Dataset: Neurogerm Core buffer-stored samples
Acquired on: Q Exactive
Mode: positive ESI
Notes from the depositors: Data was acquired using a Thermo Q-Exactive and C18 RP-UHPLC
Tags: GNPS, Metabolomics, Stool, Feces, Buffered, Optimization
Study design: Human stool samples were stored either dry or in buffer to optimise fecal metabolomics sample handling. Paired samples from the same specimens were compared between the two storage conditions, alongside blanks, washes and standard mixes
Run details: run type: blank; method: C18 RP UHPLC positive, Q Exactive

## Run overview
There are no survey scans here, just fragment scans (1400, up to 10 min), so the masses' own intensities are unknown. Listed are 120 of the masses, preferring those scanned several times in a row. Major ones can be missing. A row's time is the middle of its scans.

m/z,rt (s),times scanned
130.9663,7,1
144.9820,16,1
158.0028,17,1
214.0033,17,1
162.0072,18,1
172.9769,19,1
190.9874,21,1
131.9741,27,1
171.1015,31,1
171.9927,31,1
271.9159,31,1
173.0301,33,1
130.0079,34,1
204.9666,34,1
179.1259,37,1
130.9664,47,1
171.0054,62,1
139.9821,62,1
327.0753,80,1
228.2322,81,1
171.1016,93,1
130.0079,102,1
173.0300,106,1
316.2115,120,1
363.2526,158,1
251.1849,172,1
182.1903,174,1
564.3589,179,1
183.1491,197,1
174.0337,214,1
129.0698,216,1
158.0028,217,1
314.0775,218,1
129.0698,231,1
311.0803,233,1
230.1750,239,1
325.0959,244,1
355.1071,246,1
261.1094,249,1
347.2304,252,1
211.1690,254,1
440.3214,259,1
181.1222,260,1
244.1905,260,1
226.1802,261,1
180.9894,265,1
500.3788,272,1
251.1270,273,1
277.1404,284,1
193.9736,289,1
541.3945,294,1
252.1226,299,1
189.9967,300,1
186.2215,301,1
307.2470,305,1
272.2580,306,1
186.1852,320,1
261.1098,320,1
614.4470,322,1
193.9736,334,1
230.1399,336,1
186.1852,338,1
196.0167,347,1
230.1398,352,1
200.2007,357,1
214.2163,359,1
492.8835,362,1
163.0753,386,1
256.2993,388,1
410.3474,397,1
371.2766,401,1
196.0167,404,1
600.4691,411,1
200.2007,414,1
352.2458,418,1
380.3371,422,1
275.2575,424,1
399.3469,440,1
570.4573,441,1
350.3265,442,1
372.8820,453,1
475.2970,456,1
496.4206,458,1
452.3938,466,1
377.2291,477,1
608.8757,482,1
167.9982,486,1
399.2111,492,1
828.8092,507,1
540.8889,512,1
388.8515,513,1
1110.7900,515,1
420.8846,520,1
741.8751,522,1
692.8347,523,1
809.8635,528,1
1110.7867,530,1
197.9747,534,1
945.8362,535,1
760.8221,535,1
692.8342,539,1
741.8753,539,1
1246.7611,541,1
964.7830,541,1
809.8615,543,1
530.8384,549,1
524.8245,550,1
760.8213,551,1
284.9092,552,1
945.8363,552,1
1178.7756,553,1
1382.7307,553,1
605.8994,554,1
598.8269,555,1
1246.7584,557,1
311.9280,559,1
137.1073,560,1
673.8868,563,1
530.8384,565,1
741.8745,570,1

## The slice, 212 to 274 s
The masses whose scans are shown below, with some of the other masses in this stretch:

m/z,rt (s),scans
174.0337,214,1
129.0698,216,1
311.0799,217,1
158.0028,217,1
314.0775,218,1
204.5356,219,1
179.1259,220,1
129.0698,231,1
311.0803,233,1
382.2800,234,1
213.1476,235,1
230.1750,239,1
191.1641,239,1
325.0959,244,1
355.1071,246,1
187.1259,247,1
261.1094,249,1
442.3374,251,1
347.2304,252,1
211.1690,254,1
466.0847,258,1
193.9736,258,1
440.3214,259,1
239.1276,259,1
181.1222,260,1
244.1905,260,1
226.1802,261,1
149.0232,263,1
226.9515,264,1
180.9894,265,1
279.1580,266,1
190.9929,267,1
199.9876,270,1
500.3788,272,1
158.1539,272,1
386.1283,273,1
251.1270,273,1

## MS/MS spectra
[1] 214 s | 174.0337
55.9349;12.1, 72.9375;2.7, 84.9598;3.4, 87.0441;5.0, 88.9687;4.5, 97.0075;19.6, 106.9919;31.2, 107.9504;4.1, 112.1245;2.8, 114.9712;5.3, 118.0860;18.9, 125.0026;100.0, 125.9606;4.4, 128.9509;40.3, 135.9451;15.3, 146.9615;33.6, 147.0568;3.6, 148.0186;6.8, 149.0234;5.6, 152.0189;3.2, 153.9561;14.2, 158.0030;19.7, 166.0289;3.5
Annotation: No confident match or formula.

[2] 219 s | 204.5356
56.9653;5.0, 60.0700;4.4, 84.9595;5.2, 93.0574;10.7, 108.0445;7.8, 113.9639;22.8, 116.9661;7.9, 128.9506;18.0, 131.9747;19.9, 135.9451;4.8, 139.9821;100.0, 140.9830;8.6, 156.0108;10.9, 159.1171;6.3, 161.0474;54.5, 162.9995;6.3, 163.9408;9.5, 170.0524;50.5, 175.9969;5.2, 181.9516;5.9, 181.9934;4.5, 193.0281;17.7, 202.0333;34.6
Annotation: No confident match or formula.

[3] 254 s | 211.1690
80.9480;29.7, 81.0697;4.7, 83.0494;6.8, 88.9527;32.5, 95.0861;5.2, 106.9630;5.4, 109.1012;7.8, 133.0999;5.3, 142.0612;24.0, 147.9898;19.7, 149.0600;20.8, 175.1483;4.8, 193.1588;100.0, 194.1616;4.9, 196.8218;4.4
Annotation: Assigned ions: 193.1588 C13H21O+, 109.1012 C8H13+, 95.0861 C7H11+, 83.0494 C5H7O+. Ion formula C13H23O2+; adduct and structure open. Much of the strong signal is not assigned to this ion.

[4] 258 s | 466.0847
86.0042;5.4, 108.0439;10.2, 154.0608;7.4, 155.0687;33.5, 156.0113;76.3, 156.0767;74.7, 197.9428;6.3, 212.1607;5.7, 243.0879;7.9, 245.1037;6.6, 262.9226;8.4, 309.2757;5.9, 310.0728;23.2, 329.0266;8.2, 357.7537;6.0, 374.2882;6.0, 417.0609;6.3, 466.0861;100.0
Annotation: Assigned product ions: 329.0266 C12H13N2O5S2+, 245.1037 C12H13N4O2+, 156.0767 C6H10N3O2+, 156.0113 C6H6NO2S+, 154.0608 C6H8N3O2+, 108.0439 C6H6NO+. Likely COc1cc(NS(=O)(=O)c2ccc(NS(=O)(=O)c3ccc(N)cc3)cc2)nc(OC)n1 (C18H19N5O6S2, [M+H]+).
Possible structures for C18H19N5O6S2 [M+H]+ (probability):
- COc1cc(NS(=O)(=O)c2ccc(NS(=O)(=O)c3ccc(N)cc3)cc2)nc(OC)n1 (0.73)
- none of these (0.27)

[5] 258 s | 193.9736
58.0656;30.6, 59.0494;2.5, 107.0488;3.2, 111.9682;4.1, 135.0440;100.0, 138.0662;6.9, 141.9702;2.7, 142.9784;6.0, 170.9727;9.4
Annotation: No annotation.

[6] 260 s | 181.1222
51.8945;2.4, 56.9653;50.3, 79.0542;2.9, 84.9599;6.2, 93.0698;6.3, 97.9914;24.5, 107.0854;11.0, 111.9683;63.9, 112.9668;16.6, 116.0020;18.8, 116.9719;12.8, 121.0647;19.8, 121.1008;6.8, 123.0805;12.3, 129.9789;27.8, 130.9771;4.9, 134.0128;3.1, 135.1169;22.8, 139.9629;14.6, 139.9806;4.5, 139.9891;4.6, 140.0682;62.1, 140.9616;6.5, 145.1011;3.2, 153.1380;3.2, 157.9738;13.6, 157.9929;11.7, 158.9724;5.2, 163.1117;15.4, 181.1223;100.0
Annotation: Tentative composition C11H17O2+. This spectrum alone may not be enough to confirm it. Much of the strong signal is not assigned to this ion.

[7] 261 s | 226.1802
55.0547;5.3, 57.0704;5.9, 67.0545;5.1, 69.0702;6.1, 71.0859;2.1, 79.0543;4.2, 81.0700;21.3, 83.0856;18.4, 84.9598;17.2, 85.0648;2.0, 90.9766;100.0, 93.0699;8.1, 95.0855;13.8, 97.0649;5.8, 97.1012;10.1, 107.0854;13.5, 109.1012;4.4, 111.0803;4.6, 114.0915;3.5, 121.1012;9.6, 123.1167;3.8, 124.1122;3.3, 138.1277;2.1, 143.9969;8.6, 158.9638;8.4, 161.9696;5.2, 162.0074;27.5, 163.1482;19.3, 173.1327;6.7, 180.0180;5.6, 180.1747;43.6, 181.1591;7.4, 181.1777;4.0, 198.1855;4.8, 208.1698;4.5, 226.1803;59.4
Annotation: Assigned ions: 180.1747 C12H22N+, 163.1482 C12H19+, 107.0854 C8H11+, 95.0855 C7H11+, 83.0856 C6H11+, 81.0700 C6H9+. Tentative composition C13H24NO2+.

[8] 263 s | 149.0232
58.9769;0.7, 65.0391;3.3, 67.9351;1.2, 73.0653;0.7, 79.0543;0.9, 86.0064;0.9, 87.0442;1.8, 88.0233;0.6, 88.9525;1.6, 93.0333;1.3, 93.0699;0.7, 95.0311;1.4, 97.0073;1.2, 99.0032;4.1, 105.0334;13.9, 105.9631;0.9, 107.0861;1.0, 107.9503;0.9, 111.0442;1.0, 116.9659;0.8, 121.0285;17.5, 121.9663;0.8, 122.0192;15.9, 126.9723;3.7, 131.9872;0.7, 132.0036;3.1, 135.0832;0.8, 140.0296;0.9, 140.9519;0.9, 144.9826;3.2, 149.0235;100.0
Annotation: Ion formula C8H5O3+; adduct and structure open. This scan alone may not settle the call.

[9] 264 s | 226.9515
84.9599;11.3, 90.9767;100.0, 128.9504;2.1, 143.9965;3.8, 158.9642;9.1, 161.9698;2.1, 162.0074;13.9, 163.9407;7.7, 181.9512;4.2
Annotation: Reads as salt cluster ion.

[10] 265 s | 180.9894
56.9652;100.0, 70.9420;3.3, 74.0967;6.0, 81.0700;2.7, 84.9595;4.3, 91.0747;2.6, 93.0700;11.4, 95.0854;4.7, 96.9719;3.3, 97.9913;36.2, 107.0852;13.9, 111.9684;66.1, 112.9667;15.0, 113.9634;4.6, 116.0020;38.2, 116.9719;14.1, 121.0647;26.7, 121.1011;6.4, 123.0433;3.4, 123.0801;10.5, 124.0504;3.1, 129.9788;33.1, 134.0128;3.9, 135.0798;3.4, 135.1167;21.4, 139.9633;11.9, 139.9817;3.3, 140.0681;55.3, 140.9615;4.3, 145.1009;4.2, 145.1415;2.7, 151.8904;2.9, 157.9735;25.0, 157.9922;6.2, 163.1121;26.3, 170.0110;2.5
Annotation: Reads as inorganic or metal-containing ion.

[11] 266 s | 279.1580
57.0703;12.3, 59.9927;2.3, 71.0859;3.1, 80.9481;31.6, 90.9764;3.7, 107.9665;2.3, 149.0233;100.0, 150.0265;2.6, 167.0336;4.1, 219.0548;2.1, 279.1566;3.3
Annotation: C16H23O4+; most likely C16H22O4 as [M+H]+. No structure assigned. Class: Benzene and substituted derivatives.

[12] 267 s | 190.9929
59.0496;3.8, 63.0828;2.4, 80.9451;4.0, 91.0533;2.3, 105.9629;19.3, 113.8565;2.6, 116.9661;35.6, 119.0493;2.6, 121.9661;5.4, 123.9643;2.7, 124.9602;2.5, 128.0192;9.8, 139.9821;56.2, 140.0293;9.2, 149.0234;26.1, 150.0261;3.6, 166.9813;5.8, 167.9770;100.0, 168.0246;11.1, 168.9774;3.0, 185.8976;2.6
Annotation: Reads as inorganic or metal-containing ion.

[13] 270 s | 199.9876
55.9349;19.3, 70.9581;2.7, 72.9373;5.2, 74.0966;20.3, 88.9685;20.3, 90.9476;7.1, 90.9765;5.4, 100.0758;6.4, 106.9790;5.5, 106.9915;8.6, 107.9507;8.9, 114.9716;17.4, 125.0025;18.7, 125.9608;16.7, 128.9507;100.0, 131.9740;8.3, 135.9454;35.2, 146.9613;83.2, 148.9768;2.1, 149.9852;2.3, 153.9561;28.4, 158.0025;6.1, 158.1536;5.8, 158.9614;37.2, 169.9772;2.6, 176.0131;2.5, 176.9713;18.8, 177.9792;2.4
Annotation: Reads as inorganic or metal-containing ion.

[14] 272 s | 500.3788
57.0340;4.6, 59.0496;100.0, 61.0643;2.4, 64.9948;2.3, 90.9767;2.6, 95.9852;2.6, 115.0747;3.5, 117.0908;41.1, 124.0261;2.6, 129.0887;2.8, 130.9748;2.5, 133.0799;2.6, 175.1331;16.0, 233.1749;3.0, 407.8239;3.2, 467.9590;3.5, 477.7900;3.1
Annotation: Assigned product ions: 175.1331 C9H19O3+, 117.0908 C6H13O2+, 59.0496 C3H7O+, 57.0340 C3H5O+. Likely PPG (8), CC(O)COC(C)COC(C)COC(C)COC(C)COC(C)COC(C)COC(C)CO (C24H50O9, [M+NH4]+). Class: Organooxygen compounds.
Possible structures for C24H50O9 [M+NH4]+ (probability):
- PPG (8), CC(O)COC(C)COC(C)COC(C)COC(C)COC(C)COC(C)COC(C)CO (0.71)
- CC(O)COC(C)COC(C)COC(C)COCC(C)OCC(C)OCC(C)OCC(C)O (0.06)
- none of these (0.23)

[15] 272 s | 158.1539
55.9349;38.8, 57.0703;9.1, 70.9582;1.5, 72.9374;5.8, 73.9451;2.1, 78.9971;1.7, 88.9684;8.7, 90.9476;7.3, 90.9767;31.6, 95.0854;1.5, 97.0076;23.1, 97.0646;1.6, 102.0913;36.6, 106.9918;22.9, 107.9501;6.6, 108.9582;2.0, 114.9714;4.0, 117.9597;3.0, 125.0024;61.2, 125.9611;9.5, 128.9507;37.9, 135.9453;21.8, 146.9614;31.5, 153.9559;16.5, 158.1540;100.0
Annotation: Fragment formulas: 102.0913 C5H12NO+, 57.0703 C4H9+. C9H20NO+; most likely C9H19NO as [M+H]+. No structure assigned. Much of the strong signal is not assigned to this ion.

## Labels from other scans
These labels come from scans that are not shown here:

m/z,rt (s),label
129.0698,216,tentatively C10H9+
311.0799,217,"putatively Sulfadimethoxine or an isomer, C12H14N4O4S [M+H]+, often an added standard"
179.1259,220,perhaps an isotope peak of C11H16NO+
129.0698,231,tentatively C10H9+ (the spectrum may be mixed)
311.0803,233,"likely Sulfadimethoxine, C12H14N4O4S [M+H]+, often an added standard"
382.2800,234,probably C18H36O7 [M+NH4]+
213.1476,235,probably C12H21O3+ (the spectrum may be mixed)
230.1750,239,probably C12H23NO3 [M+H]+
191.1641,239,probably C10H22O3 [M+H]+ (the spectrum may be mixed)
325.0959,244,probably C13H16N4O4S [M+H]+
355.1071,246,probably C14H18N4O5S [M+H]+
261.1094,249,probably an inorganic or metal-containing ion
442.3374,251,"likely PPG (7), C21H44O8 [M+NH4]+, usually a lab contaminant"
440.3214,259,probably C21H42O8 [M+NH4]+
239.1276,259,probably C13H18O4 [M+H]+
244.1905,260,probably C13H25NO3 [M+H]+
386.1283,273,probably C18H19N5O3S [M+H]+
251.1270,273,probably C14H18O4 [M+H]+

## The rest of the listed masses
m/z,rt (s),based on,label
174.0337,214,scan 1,unknown
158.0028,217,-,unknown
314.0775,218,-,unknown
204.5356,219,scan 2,unknown
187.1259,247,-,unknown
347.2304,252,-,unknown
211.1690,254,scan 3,probably C13H23O2+ (the spectrum may be mixed)
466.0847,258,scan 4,"likely COc1cc(NS(=O)(=O)c2ccc(NS(=O)(=O)c3ccc(N)cc3)cc2)nc(OC)n1, C18H19N5O6S2 [M+H]+, often an added standard"
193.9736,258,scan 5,unknown
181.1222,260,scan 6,tentatively C11H17O2+ (the spectrum may be mixed)
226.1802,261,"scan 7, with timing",probably [M+H-H2O]+ of the molecule that gives 244.1905 (C13H25NO3)
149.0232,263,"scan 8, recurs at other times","probably C8H5O3+ (perhaps background, or a peak's tail)"
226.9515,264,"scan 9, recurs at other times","probably a salt cluster ion (perhaps background, or a peak's tail)"
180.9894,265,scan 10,probably an inorganic or metal-containing ion
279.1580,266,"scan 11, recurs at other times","probably C16H22O4 [M+H]+ (perhaps background, or a peak's tail)"
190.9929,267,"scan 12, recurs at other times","probably an inorganic or metal-containing ion (perhaps background, or a peak's tail)"
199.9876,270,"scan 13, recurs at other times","probably an inorganic or metal-containing ion (perhaps background, or a peak's tail)"
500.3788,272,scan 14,"likely PPG (8), C24H50O9 [M+NH4]+, usually a lab contaminant"
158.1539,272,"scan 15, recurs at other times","probably C9H19NO [M+H]+ (the spectrum may be mixed) (perhaps background, or a peak's tail)"

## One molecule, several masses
- At 260 s, 2 masses probably come from one molecule, C13H25NO3: 244.1905 [M+H]+ and 226.1802 [M+H-H2O]+.